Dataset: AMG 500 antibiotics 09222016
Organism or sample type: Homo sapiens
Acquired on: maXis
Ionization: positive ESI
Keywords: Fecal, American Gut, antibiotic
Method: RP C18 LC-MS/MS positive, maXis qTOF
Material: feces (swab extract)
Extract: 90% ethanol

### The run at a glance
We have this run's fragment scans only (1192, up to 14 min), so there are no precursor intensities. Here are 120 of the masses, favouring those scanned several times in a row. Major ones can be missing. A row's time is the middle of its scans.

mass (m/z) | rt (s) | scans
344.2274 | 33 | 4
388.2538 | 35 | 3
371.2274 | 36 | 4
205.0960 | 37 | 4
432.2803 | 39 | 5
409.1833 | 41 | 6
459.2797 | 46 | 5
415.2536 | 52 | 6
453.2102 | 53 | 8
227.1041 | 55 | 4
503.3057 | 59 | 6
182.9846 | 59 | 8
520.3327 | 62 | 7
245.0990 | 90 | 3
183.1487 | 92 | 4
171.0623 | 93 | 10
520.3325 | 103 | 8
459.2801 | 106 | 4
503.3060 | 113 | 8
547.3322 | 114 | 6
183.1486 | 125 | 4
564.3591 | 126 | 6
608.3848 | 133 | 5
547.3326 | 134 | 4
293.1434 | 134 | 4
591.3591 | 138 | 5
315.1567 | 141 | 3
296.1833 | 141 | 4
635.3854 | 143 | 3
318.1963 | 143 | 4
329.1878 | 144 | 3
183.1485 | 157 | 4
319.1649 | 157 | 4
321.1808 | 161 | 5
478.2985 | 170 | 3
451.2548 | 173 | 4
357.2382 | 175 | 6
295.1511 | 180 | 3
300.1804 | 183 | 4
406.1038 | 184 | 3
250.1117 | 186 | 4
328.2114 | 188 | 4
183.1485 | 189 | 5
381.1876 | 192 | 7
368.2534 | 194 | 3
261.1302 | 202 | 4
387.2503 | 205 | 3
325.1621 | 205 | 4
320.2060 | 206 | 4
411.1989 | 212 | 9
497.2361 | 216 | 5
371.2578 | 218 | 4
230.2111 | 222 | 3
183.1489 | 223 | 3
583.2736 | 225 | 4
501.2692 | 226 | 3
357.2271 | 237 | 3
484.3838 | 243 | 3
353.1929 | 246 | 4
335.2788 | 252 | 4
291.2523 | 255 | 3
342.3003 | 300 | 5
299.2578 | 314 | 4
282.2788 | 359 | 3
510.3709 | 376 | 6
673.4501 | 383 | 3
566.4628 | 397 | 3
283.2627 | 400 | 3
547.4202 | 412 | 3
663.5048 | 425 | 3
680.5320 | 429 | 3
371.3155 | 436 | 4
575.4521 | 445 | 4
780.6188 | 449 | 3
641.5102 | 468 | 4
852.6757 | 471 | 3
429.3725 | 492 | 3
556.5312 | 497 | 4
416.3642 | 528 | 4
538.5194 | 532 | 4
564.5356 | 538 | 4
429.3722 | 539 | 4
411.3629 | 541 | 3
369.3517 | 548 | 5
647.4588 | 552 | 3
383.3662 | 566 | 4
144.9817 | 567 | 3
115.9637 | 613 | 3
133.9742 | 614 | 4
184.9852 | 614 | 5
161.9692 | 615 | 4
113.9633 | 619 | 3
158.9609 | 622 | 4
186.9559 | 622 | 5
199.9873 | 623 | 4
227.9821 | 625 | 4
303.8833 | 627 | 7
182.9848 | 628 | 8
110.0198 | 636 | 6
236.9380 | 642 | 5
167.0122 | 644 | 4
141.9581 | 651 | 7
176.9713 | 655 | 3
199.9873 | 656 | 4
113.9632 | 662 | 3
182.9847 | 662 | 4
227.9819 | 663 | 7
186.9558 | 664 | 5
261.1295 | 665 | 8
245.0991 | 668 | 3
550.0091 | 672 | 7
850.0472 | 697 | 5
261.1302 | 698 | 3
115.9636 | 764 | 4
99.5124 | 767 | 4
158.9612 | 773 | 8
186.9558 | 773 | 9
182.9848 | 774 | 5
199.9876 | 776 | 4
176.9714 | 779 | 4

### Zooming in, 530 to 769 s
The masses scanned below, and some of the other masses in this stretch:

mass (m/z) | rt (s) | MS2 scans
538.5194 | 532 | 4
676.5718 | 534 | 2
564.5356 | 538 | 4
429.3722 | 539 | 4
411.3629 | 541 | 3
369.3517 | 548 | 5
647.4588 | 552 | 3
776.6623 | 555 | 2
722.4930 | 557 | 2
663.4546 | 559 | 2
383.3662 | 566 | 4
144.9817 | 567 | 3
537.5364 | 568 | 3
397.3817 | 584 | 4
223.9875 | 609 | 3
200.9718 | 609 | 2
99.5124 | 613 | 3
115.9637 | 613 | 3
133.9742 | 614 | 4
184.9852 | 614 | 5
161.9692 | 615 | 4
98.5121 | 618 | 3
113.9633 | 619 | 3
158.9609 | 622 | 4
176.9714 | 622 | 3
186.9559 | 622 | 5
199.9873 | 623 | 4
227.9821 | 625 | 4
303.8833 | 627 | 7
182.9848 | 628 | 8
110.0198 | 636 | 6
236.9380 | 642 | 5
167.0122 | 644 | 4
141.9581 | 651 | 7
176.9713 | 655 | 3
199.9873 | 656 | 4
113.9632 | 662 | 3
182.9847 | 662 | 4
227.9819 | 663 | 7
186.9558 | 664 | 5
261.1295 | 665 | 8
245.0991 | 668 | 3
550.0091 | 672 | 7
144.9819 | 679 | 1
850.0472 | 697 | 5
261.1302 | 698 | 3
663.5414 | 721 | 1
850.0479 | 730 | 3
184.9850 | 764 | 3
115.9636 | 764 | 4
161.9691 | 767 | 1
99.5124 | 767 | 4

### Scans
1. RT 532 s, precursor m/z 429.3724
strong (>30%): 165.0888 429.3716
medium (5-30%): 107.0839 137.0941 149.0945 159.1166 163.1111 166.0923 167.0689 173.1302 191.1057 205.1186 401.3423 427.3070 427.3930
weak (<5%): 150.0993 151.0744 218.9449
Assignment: Composition C29H49O2+; not identified further.

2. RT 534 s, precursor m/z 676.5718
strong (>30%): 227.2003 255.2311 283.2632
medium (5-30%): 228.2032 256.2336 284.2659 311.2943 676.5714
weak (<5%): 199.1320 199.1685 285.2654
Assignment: Ion C38H78NO8+, likely [M+NH4]+ of C38H74O8; structure open.
Peak formulas, by exact mass: m/z 676.5714 precursor; m/z 311.2943 C20H39O2+; m/z 283.2632 C18H35O2+; m/z 255.2311 C16H31O2+; m/z 227.2003 C14H27O2+; m/z 199.1685 C12H23O2+
Chance of each structure for C38H74O8 [M+NH4]+: 0.59 CCCCCCCCCCCCCCCC(=O)OCCOCCOCCOCCOCCOC(=O)CCCCCCCCCCC; 0.41 not listed

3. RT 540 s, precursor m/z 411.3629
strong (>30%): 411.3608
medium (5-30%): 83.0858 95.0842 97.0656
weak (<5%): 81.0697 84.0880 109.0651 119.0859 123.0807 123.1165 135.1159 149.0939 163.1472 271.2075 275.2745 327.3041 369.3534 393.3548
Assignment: Ion formula probably C29H47O+. A better scan would help confirm this.
Peak formulas, by exact mass: m/z 411.3608 precursor; m/z 327.3041 C24H39+ loss of C5H8O; m/z 163.1472 C12H19+; m/z 135.1159 C10H15+; m/z 123.1165 C9H15+; m/z 123.0807 C8H11O+; m/z 119.0859 C9H11+; m/z 109.0651 C7H9O+; m/z 83.0858 C6H11+; m/z 81.0697 C6H9+
Chance of each structure for C29H46O [M+H]+: 0.12 Stigmasta-4,22-dien-3-one, CCC(C=CC(C)C1CCC2C3CCC4=CC(=O)CCC4(C)C3CCC12C)C(C)C; 0.06 CC(C)=C(C)CCC(C)C1CCC2C3C(C)CC4=CC(=O)CCC4(C)C3CCC12C; 0.05 CC=C(CCC(C)C1CCC2C3CC=C4CC(=O)CCC4(C)C3CCC12C)C(C)C; 0.04 Stigmasta-4,6-dien-3-one, CCC(CCC(C)C1CCC2C3C=CC4=CC(=O)CCC4(C)C3CCC12C)C(C)C; 0.03 C=C(C)C(C)(C)CCC(C)C1CCC2C3CCC4=CC(=O)CCC4(C)C3CCC12C; 0.70 not listed

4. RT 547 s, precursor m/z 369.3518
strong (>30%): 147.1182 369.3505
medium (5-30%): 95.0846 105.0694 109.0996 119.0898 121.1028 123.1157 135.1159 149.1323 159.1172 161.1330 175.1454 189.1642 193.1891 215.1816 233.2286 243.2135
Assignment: Composition C27H45+; not identified further. A better scan would help confirm this.

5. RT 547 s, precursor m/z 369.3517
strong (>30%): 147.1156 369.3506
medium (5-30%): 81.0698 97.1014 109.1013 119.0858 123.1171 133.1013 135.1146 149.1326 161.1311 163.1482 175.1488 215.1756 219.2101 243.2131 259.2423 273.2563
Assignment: Tentatively Cholesterol, CC(C)CCCC(C)C1CCC2C3CC=C4CC(O)CCC4(C)C3CCC12C (C27H46O, [M+H-H2O]+). Likely class: Steroids and steroid derivatives.
Peak formulas, by exact mass: m/z 369.3506 precursor; m/z 273.2563 C20H33+ loss of C7H12; m/z 259.2423 C19H31+ loss of C8H14; m/z 219.2101 C16H27+ loss of C11H18; m/z 163.1482 C12H19+; m/z 161.1311 C12H17+; m/z 149.1326 C11H17+; m/z 147.1156 C11H15+; m/z 133.1013 C10H13+; m/z 123.1171 C9H15+; m/z 119.0858 C9H11+; m/z 109.1013 C8H13+; m/z 97.1014 C7H13+; m/z 81.0698 C6H9+
Chance of each structure for C27H46O [M+H-H2O]+: 0.60 Cholesterol, CC(C)CCCC(C)C1CCC2C3CC=C4CC(O)CCC4(C)C3CCC12C; 0.40 not listed

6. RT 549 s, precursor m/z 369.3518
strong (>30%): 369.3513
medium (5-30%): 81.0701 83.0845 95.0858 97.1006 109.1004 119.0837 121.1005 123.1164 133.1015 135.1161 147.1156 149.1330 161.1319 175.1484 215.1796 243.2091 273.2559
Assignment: Tentatively Cholesterol, CC(C)CCCC(C)C1CCC2C3CC=C4CC(O)CCC4(C)C3CCC12C (C27H46O, [M+H-H2O]+). Likely class: Steroids and steroid derivatives.
Peak formulas, by exact mass: m/z 369.3513 precursor; m/z 273.2559 C20H33+ loss of C7H12; m/z 243.2091 C18H27+ loss of C9H18; m/z 215.1796 C16H23+ loss of C11H22; m/z 175.1484 C13H19+ loss of C14H26; m/z 161.1319 C12H17+; m/z 149.1330 C11H17+; m/z 147.1156 C11H15+; m/z 135.1161 C10H15+; m/z 133.1015 C10H13+; m/z 123.1164 C9H15+; m/z 121.1005 C9H13+; m/z 109.1004 C8H13+; m/z 97.1006 C7H13+; m/z 95.0858 C7H11+; m/z 83.0845 C6H11+; m/z 81.0701 C6H9+
Chance of each structure for C27H46O [M+H-H2O]+: 0.61 Cholesterol, CC(C)CCCC(C)C1CCC2C3CC=C4CC(O)CCC4(C)C3CCC12C; 0.39 not listed

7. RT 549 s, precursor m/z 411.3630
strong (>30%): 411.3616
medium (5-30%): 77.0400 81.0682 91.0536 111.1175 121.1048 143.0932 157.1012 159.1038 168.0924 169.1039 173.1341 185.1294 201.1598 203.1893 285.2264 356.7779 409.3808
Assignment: Ion formula probably C29H47O+. A better scan would help confirm this.

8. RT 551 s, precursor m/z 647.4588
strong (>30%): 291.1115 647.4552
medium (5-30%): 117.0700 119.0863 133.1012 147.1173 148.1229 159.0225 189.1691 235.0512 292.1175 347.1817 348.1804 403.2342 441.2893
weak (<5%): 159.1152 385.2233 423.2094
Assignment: Ion formula probably C42H64O3P+. A better scan would help confirm this.

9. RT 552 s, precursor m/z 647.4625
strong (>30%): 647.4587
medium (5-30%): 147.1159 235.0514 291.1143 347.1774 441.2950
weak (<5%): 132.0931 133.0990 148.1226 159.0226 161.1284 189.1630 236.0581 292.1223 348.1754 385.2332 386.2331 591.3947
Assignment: Tentatively Irgafos 168, CC(C)(C)c1ccc(OP(Oc2ccc(C(C)(C)C)cc2C(C)(C)C)Oc2ccc(C(C)(C)C)cc2C(C)(C)C)c(C(C)(C)C)c1 (C42H63O3P, [M+H]+). Likely class: Benzene and substituted derivatives.
Peak formulas, by exact mass: m/z 647.4587 precursor; m/z 591.3947 C38H56O3P+ loss of C4H8; m/z 291.1143 C16H20O3P+; m/z 236.0581 C12H13O3P+•; m/z 235.0514 C12H12O3P+; m/z 189.1630 C14H21+; m/z 147.1159 C11H15+
Chance of each structure for C42H63O3P [M+H]+: 0.67 Irgafos 168, CC(C)(C)c1ccc(OP(Oc2ccc(C(C)(C)C)cc2C(C)(C)C)Oc2ccc(C(C)(C)C)cc2C(C)(C)C)c(C(C)(C)C)c1; 0.03 tris[2-tert-butyl-4-(2-methylpropyl)phenyl] phosphite, CC(C)Cc1ccc(OP(Oc2ccc(CC(C)C)cc2C(C)(C)C)Oc2ccc(CC(C)C)cc2C(C)(C)C)c(C(C)(C)C)c1; 0.30 not listed

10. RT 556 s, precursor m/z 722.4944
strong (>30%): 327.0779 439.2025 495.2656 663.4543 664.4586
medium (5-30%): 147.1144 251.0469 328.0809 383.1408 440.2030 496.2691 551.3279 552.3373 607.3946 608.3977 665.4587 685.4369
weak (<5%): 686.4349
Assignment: Ion formula probably C44H69NO5P+.
Peak formulas, by exact mass: m/z 664.4586 C42H65O4P+•; m/z 663.4543 C42H64O4P+ loss of C2H5NO; m/z 551.3279 C34H48O4P+ loss of C10H21NO; m/z 495.2656 C30H40O4P+; m/z 439.2025 C26H32O4P+; m/z 251.0469 C12H12O4P+

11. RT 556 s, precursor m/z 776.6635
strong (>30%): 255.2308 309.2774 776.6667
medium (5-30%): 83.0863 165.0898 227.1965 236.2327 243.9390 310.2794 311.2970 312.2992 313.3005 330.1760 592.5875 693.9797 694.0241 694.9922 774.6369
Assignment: No annotation.

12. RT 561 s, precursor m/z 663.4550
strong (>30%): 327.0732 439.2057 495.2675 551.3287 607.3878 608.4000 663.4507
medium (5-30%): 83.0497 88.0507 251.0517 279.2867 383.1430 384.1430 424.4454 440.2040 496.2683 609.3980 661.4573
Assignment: Composition C42H64O4P+; not identified further. A better scan would help confirm this.

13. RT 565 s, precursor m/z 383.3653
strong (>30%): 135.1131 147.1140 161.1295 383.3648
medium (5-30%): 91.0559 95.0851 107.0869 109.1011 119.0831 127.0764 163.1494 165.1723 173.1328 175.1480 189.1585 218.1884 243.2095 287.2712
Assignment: Composition C28H47+; not identified further. A better scan would help confirm this.

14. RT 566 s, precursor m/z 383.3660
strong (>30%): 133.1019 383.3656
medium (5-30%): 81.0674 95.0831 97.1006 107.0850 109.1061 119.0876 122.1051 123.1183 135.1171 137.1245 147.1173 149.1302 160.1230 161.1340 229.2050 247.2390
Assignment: Ion formula probably C28H47+.

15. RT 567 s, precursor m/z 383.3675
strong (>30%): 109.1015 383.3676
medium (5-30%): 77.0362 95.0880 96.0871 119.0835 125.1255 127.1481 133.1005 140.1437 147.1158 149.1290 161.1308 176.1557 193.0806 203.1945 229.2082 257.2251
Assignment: Composition C28H47+; not identified further.

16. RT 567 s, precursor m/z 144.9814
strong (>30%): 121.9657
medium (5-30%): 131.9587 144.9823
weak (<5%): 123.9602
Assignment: Likely inorganic or metal-containing ion.

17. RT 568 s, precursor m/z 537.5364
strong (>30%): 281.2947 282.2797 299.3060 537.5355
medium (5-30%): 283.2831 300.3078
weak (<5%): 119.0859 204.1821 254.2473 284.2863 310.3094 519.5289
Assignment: [M+H]+ of C34H68N2O2; a weak lead is N-[2-(hexadecanoylamino)ethyl]hexadecanamide, CCCCCCCCCCCCCCCC(=O)NCCNC(=O)CCCCCCCCCCCCCCC or something close to it. Likely class: Fatty Acyls.
Peak formulas, by exact mass: m/z 537.5355 precursor; m/z 299.3060 C18H39N2O+; m/z 282.2797 C18H36NO+; m/z 281.2947 C18H37N2+; m/z 254.2473 C16H32NO+

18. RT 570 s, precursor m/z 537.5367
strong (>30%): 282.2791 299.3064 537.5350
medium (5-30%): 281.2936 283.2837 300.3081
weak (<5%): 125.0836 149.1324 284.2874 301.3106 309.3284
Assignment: [M+H]+ of C34H68N2O2; a weak lead is N-[2-(hexadecanoylamino)ethyl]hexadecanamide, CCCCCCCCCCCCCCCC(=O)NCCNC(=O)CCCCCCCCCCCCCCC or something close to it. Likely class: Fatty Acyls. A better scan would help confirm this.
Peak formulas, by exact mass: m/z 537.5350 precursor; m/z 282.2791 C18H36NO+; m/z 281.2936 C18H37N2+

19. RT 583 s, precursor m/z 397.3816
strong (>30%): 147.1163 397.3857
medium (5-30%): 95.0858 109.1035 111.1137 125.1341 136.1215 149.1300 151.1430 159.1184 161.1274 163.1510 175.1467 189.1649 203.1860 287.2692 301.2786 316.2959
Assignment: Small ions: 147.1163 C11H15+, 95.0858 C7H11+.

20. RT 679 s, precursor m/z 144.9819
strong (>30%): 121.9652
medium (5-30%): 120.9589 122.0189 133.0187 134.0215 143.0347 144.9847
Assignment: Likely inorganic or metal-containing ion. A better scan would help confirm this.

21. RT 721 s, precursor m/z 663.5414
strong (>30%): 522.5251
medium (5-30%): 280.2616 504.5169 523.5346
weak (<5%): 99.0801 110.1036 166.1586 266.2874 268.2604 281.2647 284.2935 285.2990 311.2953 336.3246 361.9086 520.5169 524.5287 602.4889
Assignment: Probably PE-Cer 34:0;O2, C36H75N2O6P, as [M+H]+.
Peak formulas, by exact mass: m/z 522.5251 C34H68NO2+ loss of C2H8NO4P; m/z 336.3246 C22H42NO+; m/z 280.2616 C18H34NO+

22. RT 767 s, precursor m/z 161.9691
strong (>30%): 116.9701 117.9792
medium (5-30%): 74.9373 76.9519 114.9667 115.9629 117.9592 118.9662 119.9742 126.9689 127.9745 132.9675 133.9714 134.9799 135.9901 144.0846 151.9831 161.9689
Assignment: Likely inorganic or metal-containing ion.

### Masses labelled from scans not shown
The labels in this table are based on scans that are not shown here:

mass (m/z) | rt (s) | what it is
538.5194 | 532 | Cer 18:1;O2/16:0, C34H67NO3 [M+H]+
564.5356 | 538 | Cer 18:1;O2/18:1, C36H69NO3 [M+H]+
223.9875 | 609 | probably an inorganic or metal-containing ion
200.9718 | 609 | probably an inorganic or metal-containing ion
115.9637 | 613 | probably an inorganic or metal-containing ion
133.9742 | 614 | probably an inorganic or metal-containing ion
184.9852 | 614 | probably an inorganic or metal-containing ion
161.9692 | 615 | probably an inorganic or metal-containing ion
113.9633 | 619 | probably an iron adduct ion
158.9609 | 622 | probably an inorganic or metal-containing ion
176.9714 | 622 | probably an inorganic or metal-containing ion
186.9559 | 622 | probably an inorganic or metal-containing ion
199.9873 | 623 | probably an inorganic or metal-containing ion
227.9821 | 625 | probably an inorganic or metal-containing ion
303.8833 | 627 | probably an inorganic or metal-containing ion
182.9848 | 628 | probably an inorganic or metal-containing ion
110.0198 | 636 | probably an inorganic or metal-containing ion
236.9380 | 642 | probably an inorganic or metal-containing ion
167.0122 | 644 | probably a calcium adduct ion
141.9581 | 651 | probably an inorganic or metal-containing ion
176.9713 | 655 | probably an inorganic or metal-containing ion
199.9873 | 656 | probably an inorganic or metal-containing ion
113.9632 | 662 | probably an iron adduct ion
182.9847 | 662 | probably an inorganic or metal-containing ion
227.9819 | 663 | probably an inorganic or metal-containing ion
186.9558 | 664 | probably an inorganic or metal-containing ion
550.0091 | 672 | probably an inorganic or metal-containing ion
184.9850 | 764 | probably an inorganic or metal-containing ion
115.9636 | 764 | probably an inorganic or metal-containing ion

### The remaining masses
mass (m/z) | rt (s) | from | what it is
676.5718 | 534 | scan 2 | probably C38H74O8 [M+NH4]+
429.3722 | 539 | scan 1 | probably C29H49O2+
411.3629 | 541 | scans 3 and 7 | tentatively C29H47O+
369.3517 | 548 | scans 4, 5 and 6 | tentatively Cholesterol, C27H46O [M+H-H2O]+
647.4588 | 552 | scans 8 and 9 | tentatively Irgafos 168, C42H63O3P [M+H]+, usually a lab contaminant
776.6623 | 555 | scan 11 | not assigned
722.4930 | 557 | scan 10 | tentatively C44H69NO5P+
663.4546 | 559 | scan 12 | probably C42H64O4P+
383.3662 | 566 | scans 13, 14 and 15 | probably C28H47+
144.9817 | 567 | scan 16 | probably an inorganic or metal-containing ion
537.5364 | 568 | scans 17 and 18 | tentatively N-[2-(hexadecanoylamino)ethyl]hexadecanamide or an isomer, C34H68N2O2 [M+H]+, usually a lab contaminant
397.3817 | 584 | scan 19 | not assigned
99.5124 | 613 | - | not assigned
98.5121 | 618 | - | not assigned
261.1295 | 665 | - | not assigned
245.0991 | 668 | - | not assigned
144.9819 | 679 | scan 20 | probably an inorganic or metal-containing ion
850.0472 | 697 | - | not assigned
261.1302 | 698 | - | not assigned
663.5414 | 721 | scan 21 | likely PE-Cer 34:0;O2, C36H75N2O6P [M+H]+
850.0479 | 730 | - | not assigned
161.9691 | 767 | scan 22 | probably an inorganic or metal-containing ion
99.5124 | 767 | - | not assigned